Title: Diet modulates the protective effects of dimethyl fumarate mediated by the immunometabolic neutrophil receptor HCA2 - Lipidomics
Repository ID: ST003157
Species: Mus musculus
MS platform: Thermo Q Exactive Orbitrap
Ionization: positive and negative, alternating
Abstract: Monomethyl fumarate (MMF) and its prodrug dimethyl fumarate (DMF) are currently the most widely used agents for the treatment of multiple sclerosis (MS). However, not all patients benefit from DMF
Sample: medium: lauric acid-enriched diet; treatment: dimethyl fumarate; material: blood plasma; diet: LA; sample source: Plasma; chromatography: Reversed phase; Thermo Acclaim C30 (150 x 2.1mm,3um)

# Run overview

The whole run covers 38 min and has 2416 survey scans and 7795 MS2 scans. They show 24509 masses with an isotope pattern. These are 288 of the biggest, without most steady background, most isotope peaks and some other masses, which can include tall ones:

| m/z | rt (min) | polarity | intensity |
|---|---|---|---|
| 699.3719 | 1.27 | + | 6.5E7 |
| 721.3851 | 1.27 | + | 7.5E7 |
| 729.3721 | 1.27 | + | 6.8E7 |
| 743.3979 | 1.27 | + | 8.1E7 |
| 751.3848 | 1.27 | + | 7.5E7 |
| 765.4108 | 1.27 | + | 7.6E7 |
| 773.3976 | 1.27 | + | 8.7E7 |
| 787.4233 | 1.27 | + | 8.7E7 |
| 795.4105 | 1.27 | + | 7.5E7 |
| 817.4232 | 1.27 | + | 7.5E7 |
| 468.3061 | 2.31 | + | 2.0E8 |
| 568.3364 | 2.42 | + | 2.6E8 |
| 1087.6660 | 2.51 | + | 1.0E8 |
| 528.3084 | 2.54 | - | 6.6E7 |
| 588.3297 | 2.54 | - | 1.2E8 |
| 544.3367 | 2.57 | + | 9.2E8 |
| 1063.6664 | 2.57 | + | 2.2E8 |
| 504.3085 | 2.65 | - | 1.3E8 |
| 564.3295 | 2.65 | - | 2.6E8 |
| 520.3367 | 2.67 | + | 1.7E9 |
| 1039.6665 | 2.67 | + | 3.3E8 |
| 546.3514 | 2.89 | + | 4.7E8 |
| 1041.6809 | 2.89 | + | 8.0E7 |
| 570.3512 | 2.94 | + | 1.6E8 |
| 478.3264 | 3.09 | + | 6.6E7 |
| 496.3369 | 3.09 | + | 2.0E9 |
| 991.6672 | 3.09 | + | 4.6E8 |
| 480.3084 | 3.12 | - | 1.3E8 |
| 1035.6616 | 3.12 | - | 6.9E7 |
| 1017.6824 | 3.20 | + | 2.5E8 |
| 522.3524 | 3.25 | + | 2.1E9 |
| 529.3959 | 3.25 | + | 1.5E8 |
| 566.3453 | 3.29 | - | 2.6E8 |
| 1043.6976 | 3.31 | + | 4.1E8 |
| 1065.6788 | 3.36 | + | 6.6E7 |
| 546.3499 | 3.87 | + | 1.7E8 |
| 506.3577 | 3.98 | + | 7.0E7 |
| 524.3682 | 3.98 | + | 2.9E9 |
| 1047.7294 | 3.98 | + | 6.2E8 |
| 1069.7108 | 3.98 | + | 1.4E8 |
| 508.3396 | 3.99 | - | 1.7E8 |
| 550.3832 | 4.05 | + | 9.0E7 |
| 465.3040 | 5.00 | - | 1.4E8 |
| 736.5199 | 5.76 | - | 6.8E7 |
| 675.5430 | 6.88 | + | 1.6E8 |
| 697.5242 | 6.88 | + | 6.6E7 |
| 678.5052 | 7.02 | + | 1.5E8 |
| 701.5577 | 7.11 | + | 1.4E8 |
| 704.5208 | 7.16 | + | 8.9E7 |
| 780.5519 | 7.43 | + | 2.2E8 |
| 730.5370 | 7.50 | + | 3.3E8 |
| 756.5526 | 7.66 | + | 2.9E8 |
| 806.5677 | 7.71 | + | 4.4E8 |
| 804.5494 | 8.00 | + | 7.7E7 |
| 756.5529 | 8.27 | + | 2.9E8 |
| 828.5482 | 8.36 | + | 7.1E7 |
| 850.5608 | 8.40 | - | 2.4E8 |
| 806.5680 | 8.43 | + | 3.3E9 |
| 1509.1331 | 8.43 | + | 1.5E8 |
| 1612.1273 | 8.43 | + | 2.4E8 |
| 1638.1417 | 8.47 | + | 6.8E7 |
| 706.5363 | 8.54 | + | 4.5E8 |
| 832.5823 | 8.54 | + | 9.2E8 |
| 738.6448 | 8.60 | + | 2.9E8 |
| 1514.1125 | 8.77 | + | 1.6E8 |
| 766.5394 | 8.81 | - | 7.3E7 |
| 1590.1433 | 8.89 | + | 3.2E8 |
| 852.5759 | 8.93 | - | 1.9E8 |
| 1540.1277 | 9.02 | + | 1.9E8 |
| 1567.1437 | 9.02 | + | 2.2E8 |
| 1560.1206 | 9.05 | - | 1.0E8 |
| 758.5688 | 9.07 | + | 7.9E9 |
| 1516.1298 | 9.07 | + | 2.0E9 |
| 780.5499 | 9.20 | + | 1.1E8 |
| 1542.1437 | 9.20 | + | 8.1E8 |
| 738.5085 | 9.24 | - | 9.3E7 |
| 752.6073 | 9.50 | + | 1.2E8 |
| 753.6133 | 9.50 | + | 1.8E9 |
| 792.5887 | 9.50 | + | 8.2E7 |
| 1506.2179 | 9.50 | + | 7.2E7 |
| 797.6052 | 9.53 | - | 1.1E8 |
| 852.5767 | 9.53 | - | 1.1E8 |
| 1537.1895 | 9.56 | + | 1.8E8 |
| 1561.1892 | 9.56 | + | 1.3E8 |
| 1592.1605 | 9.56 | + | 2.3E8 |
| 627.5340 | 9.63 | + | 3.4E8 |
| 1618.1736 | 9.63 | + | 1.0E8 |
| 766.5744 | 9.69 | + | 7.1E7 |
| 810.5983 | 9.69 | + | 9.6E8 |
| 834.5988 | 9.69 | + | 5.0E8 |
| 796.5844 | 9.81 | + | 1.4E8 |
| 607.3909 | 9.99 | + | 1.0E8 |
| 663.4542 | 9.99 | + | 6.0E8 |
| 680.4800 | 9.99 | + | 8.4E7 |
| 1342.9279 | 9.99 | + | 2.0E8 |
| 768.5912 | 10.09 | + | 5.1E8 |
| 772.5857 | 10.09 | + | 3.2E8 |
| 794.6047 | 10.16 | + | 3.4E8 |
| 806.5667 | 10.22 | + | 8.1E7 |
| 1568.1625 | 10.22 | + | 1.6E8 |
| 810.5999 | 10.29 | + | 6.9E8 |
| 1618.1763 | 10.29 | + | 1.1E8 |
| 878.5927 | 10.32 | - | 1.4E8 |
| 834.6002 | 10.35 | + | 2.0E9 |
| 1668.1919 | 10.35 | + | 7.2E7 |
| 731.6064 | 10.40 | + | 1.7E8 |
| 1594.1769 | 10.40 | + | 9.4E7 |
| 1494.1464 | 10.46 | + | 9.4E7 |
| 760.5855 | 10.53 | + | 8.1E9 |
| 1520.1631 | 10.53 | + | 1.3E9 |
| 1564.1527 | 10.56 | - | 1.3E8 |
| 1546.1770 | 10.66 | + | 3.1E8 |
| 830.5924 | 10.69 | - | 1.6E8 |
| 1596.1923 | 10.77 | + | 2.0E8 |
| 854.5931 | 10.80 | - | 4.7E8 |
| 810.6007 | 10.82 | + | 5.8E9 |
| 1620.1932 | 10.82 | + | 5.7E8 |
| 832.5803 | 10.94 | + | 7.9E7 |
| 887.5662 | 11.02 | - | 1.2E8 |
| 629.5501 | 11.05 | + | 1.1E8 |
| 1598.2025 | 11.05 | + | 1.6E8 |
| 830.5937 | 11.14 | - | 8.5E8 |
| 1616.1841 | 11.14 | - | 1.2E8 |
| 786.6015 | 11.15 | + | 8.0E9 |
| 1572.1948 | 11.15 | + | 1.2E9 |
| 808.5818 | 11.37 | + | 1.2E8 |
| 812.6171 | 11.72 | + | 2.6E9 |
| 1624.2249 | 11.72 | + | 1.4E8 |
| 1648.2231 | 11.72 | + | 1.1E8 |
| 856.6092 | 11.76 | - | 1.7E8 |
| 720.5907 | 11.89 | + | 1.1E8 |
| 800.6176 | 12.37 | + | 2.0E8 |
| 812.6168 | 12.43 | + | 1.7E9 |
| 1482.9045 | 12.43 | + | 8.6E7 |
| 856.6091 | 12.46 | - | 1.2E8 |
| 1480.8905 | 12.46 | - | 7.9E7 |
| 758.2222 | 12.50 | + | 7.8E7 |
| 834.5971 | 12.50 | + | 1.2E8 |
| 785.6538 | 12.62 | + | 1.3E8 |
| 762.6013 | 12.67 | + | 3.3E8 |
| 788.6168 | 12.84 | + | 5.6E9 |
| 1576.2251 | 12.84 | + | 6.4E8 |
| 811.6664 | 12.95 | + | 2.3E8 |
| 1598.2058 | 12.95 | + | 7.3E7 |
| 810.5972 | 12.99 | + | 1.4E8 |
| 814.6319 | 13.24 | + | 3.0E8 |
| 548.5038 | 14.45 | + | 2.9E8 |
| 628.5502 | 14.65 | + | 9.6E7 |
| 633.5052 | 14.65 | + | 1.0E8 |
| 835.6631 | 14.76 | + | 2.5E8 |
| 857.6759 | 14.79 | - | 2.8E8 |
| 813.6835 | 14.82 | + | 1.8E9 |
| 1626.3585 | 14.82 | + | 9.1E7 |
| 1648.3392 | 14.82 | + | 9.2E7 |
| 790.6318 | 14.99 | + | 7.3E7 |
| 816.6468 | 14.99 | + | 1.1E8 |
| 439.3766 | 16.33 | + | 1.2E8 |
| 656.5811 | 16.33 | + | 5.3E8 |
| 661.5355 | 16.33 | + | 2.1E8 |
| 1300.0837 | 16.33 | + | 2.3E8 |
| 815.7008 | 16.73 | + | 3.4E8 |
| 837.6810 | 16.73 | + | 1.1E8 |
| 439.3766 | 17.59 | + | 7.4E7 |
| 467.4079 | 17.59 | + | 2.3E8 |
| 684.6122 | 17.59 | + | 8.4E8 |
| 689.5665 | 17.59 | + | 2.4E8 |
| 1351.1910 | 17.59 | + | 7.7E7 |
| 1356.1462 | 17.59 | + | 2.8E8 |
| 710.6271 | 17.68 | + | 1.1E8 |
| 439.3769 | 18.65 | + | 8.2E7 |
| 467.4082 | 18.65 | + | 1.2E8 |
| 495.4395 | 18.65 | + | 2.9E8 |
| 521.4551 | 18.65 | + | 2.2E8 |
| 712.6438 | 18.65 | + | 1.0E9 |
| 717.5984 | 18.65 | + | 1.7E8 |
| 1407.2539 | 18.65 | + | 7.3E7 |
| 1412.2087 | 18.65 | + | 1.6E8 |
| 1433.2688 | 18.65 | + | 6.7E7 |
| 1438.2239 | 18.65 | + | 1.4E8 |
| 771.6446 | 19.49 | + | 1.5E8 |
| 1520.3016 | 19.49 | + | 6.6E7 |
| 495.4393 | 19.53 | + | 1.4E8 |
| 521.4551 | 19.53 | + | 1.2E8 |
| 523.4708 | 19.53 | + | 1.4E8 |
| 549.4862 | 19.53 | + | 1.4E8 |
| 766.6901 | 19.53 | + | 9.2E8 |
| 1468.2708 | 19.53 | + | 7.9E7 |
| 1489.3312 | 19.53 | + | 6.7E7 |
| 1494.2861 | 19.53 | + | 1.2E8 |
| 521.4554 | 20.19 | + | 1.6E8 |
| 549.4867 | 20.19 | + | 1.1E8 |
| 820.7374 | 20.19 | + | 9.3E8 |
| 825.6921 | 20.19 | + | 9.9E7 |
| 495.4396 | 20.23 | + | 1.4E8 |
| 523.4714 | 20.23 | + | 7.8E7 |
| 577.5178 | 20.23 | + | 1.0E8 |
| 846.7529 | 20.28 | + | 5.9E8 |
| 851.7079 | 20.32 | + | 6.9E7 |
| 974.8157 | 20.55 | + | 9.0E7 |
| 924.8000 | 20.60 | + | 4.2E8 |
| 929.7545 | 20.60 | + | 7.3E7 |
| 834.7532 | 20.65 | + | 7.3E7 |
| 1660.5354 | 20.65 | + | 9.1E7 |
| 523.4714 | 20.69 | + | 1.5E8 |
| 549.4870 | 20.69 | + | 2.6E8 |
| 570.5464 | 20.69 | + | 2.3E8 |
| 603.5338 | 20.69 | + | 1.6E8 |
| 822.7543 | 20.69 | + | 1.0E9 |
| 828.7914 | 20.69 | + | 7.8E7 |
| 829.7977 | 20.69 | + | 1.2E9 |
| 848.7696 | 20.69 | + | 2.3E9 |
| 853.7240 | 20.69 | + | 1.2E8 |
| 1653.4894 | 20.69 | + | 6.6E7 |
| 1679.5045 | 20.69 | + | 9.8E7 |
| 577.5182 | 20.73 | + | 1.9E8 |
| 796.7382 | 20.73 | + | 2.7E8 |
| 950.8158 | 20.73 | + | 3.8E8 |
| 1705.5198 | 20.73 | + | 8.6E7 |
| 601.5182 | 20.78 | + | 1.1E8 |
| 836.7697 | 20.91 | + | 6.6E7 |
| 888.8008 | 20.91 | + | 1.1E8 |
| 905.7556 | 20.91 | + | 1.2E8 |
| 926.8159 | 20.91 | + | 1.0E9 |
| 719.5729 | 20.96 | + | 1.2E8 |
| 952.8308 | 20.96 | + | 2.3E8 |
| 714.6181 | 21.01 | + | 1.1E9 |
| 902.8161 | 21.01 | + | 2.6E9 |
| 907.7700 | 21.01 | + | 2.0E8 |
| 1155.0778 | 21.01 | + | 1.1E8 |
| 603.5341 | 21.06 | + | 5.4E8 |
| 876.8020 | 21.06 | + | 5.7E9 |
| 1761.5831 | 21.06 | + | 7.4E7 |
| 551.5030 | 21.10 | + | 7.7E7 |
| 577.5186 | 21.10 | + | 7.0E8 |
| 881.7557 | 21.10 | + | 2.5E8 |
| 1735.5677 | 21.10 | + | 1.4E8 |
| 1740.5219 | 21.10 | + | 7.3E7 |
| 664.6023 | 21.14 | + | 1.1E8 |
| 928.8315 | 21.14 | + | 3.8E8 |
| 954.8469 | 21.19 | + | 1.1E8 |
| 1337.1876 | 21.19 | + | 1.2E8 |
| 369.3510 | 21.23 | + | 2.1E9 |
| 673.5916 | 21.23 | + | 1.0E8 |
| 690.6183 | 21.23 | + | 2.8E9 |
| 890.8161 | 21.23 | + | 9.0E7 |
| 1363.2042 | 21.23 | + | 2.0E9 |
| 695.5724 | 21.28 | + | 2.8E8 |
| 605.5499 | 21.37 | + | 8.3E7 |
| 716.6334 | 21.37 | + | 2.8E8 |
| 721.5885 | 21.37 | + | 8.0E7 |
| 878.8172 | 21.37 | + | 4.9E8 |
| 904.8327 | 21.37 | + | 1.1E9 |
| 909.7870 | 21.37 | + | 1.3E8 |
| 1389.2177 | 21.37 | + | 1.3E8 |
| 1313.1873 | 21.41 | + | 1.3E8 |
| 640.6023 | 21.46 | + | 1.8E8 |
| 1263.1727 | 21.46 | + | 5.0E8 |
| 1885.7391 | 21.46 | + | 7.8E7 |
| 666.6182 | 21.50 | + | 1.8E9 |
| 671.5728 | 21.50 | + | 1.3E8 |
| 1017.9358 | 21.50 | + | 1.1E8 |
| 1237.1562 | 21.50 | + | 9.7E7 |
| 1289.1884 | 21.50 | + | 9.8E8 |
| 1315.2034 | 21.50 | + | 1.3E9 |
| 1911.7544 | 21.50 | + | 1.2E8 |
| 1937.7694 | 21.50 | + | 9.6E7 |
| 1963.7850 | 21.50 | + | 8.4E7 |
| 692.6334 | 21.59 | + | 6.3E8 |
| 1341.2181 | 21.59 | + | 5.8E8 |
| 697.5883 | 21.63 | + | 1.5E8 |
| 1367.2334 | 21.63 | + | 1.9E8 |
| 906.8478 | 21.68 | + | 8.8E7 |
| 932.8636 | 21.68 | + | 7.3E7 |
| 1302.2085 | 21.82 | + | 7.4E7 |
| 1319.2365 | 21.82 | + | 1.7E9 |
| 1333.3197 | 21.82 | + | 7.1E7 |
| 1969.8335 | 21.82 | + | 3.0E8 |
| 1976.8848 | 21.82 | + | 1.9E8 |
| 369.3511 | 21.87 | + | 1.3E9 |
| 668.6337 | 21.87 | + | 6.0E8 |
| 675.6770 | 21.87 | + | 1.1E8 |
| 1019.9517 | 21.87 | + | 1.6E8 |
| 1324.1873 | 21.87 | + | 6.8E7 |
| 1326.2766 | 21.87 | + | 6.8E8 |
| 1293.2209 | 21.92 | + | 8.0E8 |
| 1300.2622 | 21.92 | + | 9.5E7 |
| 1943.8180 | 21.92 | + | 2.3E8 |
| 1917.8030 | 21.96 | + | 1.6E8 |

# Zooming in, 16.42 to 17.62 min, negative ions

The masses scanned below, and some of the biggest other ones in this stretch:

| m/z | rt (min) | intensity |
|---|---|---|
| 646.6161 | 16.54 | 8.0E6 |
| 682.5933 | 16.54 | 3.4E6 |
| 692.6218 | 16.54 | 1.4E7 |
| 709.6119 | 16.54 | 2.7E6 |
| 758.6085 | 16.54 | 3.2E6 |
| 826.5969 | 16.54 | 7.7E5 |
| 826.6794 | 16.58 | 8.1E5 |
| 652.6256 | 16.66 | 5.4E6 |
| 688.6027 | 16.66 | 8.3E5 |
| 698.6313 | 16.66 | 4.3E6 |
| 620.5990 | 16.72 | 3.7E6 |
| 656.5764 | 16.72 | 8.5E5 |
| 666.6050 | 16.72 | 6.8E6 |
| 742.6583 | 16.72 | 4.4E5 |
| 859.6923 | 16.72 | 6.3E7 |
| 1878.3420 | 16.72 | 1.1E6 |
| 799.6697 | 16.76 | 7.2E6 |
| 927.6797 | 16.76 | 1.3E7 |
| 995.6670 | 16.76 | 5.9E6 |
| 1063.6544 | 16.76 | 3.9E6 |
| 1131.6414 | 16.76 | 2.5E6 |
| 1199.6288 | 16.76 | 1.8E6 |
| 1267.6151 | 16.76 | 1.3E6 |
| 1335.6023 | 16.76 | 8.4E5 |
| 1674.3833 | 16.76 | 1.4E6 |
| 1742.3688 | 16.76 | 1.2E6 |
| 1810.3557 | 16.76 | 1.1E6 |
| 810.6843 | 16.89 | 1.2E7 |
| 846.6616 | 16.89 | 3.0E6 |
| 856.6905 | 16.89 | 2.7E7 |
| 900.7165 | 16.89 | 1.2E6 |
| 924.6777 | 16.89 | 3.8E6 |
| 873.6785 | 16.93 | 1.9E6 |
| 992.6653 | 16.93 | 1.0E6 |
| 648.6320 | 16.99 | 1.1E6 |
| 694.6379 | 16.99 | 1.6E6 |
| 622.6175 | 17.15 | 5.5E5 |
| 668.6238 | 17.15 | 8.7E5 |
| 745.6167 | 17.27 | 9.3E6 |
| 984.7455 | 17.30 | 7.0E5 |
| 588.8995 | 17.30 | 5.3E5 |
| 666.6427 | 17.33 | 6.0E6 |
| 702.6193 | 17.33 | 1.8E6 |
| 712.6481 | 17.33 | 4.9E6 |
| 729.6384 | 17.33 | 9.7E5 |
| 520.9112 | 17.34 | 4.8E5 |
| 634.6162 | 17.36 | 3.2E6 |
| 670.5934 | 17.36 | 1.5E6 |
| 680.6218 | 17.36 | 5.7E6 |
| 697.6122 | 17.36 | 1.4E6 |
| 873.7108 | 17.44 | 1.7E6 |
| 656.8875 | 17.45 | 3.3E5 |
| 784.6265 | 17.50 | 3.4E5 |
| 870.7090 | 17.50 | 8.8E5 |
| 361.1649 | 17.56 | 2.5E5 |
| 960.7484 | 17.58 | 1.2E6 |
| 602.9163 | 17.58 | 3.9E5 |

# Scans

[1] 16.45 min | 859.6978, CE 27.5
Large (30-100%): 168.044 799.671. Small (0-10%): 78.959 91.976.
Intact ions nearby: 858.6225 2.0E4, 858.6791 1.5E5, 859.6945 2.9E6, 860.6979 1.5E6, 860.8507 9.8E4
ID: Likely formula C47H95N2O6P ([M+HCOO]-, ion C48H96N2O8P-). (p = 0.89).
Fragment ions:
- 799.671 = C46H92N2O6P- (loss of C2H4O2)
- 168.044 = C4H11NO4P-
- 78.959 = O3P-

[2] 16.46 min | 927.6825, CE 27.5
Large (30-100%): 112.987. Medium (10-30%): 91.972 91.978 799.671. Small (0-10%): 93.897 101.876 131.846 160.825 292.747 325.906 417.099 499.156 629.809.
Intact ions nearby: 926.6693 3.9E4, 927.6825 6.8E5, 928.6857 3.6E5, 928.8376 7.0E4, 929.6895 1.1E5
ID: Elutes with scan 1, and the two masses fit one molecule, C47H95N2O6P, as [M+HCOO]- there and [M+HCOO+HCOONa]- here. That would make the ion C49H97N2NaO10P-.

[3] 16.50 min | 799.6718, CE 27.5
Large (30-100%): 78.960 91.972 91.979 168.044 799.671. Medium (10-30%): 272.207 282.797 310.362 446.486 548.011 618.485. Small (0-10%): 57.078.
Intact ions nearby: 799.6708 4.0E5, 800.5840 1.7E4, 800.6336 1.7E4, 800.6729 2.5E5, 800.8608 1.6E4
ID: Appears at about the same time as scan 1, which has this ion among its fragments, so it may be a piece broken off in the ion source. From this scan alone: Likely formula C46H93N2O6P ([M-H]-, ion C46H92N2O6P-). A better scan would help confirm this. (p = 0.77).
Fragment ions:
- 799.671 = precursor
- 618.485 = C34H69NO6P- (loss of C12H23N)
- 168.044 = C4H11NO4P-
- 78.960 = O3P-

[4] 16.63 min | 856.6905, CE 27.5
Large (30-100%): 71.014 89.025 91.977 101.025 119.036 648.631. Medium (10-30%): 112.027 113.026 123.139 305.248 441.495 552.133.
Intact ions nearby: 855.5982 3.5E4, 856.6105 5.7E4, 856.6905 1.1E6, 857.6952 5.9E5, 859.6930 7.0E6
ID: Ion formula probably C49H94NO10-. A better scan would help confirm this. (p = 0.70).
Fragment ions:
- 648.631 = C42H82NO3-
- 305.248 = C20H33O2-
- 119.036 = C4H7O4-
- 113.026 = C5H5O3-
- 101.025 = C4H5O3-
- 89.025 = C3H5O3-
- 71.014 = C3H3O2-

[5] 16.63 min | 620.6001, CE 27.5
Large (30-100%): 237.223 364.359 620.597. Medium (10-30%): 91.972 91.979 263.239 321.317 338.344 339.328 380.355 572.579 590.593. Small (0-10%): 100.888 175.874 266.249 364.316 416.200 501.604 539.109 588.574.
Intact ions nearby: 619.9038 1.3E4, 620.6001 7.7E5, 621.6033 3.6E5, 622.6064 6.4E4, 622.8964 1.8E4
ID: [M-H]- of C40H79NO3. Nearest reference: Cer 40:1;O2; the fit is partial. (ceramide).
Fragment ions:
- 620.597 = precursor
- 588.574 = C39H74NO2- (loss of CH4O)
- 572.579 = C39H74NO- (loss of CH4O2)
- 380.355 = C24H46NO2-
- 364.359 = C24H46NO-
- 339.328 = C22H43O2-
- 338.344 = C22H44NO-
- 321.317 = C22H41O-
- 263.239 = C18H31O-
- 237.223 = C16H29O-

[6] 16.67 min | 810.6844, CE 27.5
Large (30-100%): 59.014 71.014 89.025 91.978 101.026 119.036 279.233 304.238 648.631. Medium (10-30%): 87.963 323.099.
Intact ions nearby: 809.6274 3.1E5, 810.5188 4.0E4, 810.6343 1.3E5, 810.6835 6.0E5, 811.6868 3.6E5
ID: Comes out with scan 4, and the two masses fit one molecule, C48H93NO8, as [M+HCOO]- there and [M-H]- here. That would make the ion C48H92NO8-.
Fragment ions:
- 648.631 = C42H82NO3- (loss of C6H10O5)
- 279.233 = C18H31O2-
- 119.036 = C4H7O4-
- 101.026 = C4H5O3-
- 89.025 = C3H5O3-
- 71.014 = C3H3O2-
- 59.014 = C2H3O2-

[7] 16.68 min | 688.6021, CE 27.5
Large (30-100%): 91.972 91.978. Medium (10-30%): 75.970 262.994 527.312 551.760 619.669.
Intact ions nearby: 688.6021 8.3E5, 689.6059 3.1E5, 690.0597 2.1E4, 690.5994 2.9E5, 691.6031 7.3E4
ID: Reads as inorganic or metal-containing ion. (p = 0.65)

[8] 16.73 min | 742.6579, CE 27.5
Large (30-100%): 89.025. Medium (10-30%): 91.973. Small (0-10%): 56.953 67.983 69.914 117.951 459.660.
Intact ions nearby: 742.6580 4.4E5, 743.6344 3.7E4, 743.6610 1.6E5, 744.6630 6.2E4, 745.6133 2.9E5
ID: A weak lead: Cer 42:0;O4, C42H85NO5, [M+CH3COO]-. (p = 0.59).
Fragment ions:
- 89.025 = C3H5O3-

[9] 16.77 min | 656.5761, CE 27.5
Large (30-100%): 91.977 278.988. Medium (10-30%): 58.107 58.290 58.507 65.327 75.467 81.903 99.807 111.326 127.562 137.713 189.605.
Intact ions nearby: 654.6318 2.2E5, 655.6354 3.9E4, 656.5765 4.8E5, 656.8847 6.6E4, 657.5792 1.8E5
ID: Elutes with scan 5, and the two masses fit one molecule, C40H79NO3, as [M-H]- there and [M+Cl]- here. That would make the ion C40H79ClNO3-.

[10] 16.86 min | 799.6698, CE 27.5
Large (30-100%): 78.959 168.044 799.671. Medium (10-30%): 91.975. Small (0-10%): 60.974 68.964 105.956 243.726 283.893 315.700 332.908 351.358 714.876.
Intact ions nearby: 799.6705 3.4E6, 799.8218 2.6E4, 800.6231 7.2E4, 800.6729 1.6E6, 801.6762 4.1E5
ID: This mass peaks at the same time as that of scan 1, whose fragments include this mass, so it may be a piece broken off in the ion source. From this scan alone: Likely formula C46H93N2O6P ([M-H]-, ion C46H92N2O6P-). (p = 0.83). Likely class: Sphingolipids.
Fragment ions:
- 799.671 = precursor
- 168.044 = C4H11NO4P-
- 78.959 = O3P-

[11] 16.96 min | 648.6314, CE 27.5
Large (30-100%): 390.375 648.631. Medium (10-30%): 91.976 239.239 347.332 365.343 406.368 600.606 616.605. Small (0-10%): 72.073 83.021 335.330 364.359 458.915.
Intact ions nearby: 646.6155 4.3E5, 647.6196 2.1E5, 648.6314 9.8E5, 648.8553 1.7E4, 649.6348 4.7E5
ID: Composition C42H82NO3-; not identified further. (p = 1.00). Likely class: Sphingolipids.
Fragment ions:
- 648.631 = precursor
- 616.605 = C41H78NO2- (loss of CH4O)
- 600.606 = C41H78NO- (loss of CH4O2)
- 406.368 = C26H48NO2-
- 390.375 = C26H48NO-
- 365.343 = C24H45O2-
- 364.359 = C24H46NO-
- 347.332 = C24H43O-
- 335.330 = C23H43O-
- 239.239 = C16H31O-

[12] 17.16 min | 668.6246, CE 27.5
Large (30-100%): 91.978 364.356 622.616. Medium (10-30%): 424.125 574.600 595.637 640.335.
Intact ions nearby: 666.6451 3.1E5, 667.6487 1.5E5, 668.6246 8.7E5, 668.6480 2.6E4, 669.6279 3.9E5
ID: Composition C41H82NO5-; not identified further. A better scan would help confirm this.

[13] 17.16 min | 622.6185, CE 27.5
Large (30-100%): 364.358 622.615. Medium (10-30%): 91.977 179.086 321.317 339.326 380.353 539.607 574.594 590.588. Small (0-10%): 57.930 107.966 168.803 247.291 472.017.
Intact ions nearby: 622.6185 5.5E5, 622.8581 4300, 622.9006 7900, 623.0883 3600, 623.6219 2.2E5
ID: Elutes with scan 12, whose fragments include this mass, so it may be a piece formed before the scan. Going by this scan only: Likely formula C40H81NO3 ([M-H]-, ion C40H80NO3-). A better scan would help confirm this. (p = 0.92).
Fragment ions:
- 622.615 = precursor
- 590.588 = C39H76NO2- (loss of CH4O)
- 574.594 = C39H76NO- (loss of CH4O2)
- 380.353 = C24H46NO2-
- 364.358 = C24H46NO-
- 339.326 = C22H43O2-
- 321.317 = C22H41O-

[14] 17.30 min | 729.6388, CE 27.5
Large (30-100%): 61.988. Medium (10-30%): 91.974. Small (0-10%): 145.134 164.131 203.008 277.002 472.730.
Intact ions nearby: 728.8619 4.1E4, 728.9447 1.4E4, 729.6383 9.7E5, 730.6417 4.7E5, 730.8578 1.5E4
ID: Formula candidates: C42H85N2O7- 0.11.

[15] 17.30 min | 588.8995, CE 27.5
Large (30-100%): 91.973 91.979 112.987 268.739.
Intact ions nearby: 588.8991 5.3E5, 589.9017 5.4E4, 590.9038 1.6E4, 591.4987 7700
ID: Reads as inorganic or metal-containing ion. (p = 0.65)

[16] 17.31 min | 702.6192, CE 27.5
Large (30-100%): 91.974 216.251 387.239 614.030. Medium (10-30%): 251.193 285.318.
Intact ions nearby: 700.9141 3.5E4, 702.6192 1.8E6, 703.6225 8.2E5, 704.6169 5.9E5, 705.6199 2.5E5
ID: Composition C42H85ClNO4-; not identified further. Another ion of the same compound would help confirm this. Some main peaks are unassigned, so the spectrum may be mixed.

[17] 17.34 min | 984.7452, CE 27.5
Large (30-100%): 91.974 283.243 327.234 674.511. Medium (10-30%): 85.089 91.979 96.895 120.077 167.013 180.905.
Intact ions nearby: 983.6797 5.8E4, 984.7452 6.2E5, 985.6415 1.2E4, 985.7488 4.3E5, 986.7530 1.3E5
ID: Likely formula C59H104NO8P ([M-H]-, ion C59H103NO8P-). (p = 0.78). Likely class: Glycerophospholipids. A better scan would help confirm this.
Fragment ions:
- 674.511 = C37H73NO7P-
- 283.243 = C21H31-
Structure candidates for C59H104NO8P [M-H]-, most likely first:
- CCC=CCC=CCC=CCC=CCC=CCC=CCCC(=O)OC(COC=CCCCCCCCCCCCCCC)COP(=O)(O)OCCNC(=O)CCCCCCCCCCCCCCC: 0.25
- CCC=CCC=CCC=CCC=CCC=CCC=CCCC(=O)OC(COC=CCCCCCCCCCCCCCCCC)COP(=O)(O)OCCNC(=O)CCCCCCCCCCCCC: 0.14
- other: 0.61

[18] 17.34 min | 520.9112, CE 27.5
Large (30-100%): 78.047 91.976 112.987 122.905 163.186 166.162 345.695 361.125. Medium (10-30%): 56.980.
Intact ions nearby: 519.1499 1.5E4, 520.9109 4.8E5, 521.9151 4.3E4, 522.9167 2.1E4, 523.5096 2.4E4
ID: Reads as inorganic or metal-containing ion. (p = 0.65)

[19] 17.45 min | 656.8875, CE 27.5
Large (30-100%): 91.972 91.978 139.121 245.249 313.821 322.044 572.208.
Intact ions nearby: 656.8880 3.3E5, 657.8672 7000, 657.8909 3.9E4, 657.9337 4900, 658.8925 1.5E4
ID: Reads as inorganic or metal-containing ion. A better scan would help confirm this. (p = 0.78)

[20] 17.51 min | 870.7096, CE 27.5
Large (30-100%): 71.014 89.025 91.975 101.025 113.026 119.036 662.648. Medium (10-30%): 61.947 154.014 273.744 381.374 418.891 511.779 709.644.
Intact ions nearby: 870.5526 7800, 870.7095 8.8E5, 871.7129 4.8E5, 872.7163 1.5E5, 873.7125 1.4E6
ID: Ion formula probably C50H96NO10-. A better scan would help confirm this. (p = 0.68).
Fragment ions:
- 709.644 = C44H85O6- (loss of C6H11NO4)
- 662.648 = C43H84NO3-
- 381.374 = C25H49O2-
- 154.014 = C6H4NO4-
- 119.036 = C4H7O4-
- 113.026 = C5H5O3-
- 101.025 = C4H5O3-
- 89.025 = C3H5O3-
- 71.014 = C3H3O2-

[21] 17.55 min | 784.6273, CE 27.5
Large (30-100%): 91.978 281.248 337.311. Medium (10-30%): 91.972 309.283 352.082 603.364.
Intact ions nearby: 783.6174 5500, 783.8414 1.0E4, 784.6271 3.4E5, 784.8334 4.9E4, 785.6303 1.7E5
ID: Likely formula C45H88NO7P ([M-H]-, ion C45H87NO7P-). (p = 0.95). Likely class: Glycerophospholipids.
Fragment ions:
- 337.311 = C22H41O2-
- 309.283 = C20H37O2-
- 281.248 = C18H33O2-

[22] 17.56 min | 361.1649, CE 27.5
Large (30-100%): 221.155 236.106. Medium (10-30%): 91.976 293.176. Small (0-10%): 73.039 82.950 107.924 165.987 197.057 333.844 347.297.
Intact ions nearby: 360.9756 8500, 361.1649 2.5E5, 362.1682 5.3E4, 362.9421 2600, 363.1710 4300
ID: Formula candidates: C20H25O6- 0.89. Top candidate: [M-H]- of C20H26O6.

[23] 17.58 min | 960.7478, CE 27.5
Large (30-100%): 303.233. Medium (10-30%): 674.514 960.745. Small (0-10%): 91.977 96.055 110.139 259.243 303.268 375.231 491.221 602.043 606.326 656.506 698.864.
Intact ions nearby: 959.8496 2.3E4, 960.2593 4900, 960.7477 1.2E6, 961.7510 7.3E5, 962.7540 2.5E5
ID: Tentatively CCCCCC=CCC=CCC=CCC=CCCCC(=O)OC(COC=CCCCCCCCCCCCCCCCCCC)COP(=O)(O)OCCNC(=O)CCCCCCCCCCC or a related isomer (C57H104NO8P, [M-H]-). (p = 0.53). Likely class: Glycerophospholipids.
Fragment ions:
- 960.745 = precursor
- 674.514 = C37H73NO7P-
- 656.506 = C37H71NO6P-
- 375.231 = C19H36O5P-
- 303.233 = C20H31O2-
- 259.243 = C19H31-

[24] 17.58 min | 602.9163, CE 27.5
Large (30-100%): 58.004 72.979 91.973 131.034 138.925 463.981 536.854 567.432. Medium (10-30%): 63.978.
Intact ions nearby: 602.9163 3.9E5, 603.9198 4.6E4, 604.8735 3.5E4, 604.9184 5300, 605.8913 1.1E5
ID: Reads as inorganic or metal-containing ion. (p = 0.65)

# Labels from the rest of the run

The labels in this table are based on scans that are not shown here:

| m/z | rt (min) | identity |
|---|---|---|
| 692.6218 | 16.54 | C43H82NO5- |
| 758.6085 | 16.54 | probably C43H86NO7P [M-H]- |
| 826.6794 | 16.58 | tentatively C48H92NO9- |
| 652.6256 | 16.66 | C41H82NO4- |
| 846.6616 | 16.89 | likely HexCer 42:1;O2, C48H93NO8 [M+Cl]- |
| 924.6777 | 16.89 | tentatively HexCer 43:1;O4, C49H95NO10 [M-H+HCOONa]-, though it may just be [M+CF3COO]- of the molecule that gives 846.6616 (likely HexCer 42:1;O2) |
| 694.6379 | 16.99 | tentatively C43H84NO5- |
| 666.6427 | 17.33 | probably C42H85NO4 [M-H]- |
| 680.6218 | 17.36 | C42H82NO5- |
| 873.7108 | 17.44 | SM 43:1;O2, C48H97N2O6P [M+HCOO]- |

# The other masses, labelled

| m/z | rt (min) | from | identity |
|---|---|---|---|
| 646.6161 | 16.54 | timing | probably [M-H]- of the molecule that gives 692.6218 (C42H81NO3) |
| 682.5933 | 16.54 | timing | probably [M+Cl]- of the molecule that gives 692.6218 (C42H81NO3) |
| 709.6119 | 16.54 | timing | probably [M+NO3]- of the molecule that gives 692.6218 (C42H81NO3) |
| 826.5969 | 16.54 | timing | probably [M-H+HCOONa]- of the molecule that gives 758.6085 (C43H86NO7P) |
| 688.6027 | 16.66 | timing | probably [M+Cl]- of the molecule that gives 652.6256 (C41H83NO4) |
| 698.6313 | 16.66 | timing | probably [M+HCOO]- of the molecule that gives 652.6256 (C41H83NO4) |
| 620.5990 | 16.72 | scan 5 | tentatively Cer 40:1;O2 or an isomer, C40H79NO3 [M-H]- |
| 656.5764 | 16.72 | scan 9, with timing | probably [M+Cl]- of the molecule that gives 620.5990 (tentatively Cer 40:1;O2 or an isomer) |
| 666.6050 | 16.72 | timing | probably [M+HCOO]- of the molecule that gives 620.5990 (tentatively Cer 40:1;O2 or an isomer) |
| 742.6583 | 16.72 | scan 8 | tentatively Cer 42:0;O4, C42H85NO5 [M+CH3COO]- |
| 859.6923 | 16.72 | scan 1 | probably C47H95N2O6P [M+HCOO]- |
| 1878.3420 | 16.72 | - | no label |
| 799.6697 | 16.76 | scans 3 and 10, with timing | C46H92N2O6P-, probably an in-source fragment of the molecule that gives 859.6923 (C47H95N2O6P) |
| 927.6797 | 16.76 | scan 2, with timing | probably [M+HCOO+HCOONa]- of the molecule that gives 859.6923 (C47H95N2O6P) |
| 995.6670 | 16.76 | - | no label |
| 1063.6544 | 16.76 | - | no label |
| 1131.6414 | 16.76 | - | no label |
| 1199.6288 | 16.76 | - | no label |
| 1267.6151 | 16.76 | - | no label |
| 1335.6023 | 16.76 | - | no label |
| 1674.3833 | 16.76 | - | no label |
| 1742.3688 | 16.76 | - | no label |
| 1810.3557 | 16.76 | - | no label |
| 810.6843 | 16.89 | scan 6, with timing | probably [M-H]- of the molecule that gives 846.6616 (likely HexCer 42:1;O2) |
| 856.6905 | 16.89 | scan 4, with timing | probably [M+HCOO]- of the molecule that gives 846.6616 (likely HexCer 42:1;O2) |
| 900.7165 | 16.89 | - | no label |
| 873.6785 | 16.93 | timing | probably [M+NO3]- of the molecule that gives 846.6616 (likely HexCer 42:1;O2) |
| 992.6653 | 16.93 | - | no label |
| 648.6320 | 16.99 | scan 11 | C42H82NO3- |
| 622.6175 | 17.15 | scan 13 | probably C40H81NO3 [M-H]- |
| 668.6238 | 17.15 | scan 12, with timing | probably [M+HCOO]- of the molecule that gives 622.6175 (C40H81NO3) |
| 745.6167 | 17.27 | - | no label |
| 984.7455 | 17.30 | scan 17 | probably C59H104NO8P [M-H]- |
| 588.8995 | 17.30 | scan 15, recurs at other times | probably an inorganic or metal-containing ion (perhaps background, or a peak's tail) |
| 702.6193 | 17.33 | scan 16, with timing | probably [M+Cl]- of the molecule that gives 666.6427 (C42H85NO4) |
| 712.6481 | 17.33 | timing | probably [M+HCOO]- of the molecule that gives 666.6427 (C42H85NO4) |
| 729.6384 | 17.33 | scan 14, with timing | probably [M+NO3]- of the molecule that gives 666.6427 (C42H85NO4) |
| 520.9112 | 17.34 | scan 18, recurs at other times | probably an inorganic or metal-containing ion (perhaps background, or a peak's tail) |
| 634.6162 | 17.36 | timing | probably [M-H]- of the molecule that gives 680.6218 (C41H81NO3) |
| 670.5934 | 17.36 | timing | probably [M+Cl]- of the molecule that gives 680.6218 (C41H81NO3) |
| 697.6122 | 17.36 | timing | probably [M+NO3]- of the molecule that gives 680.6218 (C41H81NO3) |
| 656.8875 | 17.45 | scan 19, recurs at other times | probably an inorganic or metal-containing ion (perhaps background, or a peak's tail) |
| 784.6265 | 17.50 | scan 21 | probably C45H88NO7P [M-H]- |
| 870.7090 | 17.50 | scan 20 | tentatively C50H96NO10- |
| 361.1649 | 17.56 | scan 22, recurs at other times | no label (perhaps background, or a peak's tail) |
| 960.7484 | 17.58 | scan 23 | tentatively CCCCCC=CCC=CCC=CCC=CCCCC(=O)OC(COC=CCCCCCCCCCCCCCCCCCC)COP(=O)(O)OCCNC(=O)CCCCCCCCCCC or an isomer, C57H104NO8P [M-H]- |
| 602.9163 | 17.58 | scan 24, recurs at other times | probably an inorganic or metal-containing ion (perhaps background, or a peak's tail) |

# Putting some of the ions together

- At 16.54 min, 2 masses probably come from one molecule, C43H86NO7P: 758.6085 [M-H]- and 826.5969 [M-H+HCOONa]-.
- At 16.54 min, 4 masses probably come from one molecule, C42H81NO3: 692.6218 [M+HCOO]-, 646.6161 [M-H]-, 682.5933 [M+Cl]- and 709.6119 [M+NO3]-.
- At 16.66 min, 3 masses probably come from one molecule, C41H83NO4: 652.6256 [M-H]-, 698.6313 [M+HCOO]- and 688.6027 [M+Cl]-.
- At 16.72 min, 3 masses probably come from one molecule, tentatively Cer 40:1;O2 or an isomer (C40H79NO3): 620.5990 [M-H]-, 666.6050 [M+HCOO]- and 656.5764 [M+Cl]-.
- At 16.72 min, 3 masses probably come from one molecule, C47H95N2O6P: 859.6923 [M+HCOO]-, 927.6797 [M+HCOO+HCOONa]- and 799.6697 fragment.
- At 16.89 min, 4 masses probably come from one molecule, likely HexCer 42:1;O2 (C48H93NO8): 846.6616 [M+Cl]-, 810.6843 [M-H]-, 856.6905 [M+HCOO]- and 873.6785 [M+NO3]-.
- At 17.15 min, 2 masses probably come from one molecule, C40H81NO3: 622.6175 [M-H]- and 668.6238 [M+HCOO]-.
- At 17.33 min, 4 masses probably come from one molecule, C42H85NO4: 666.6427 [M-H]-, 712.6481 [M+HCOO]-, 702.6193 [M+Cl]- and 729.6384 [M+NO3]-.
- At 17.36 min, 4 masses probably come from one molecule, C41H81NO3: 680.6218 [M+HCOO]-, 634.6162 [M-H]-, 670.5934 [M+Cl]- and 697.6122 [M+NO3]-.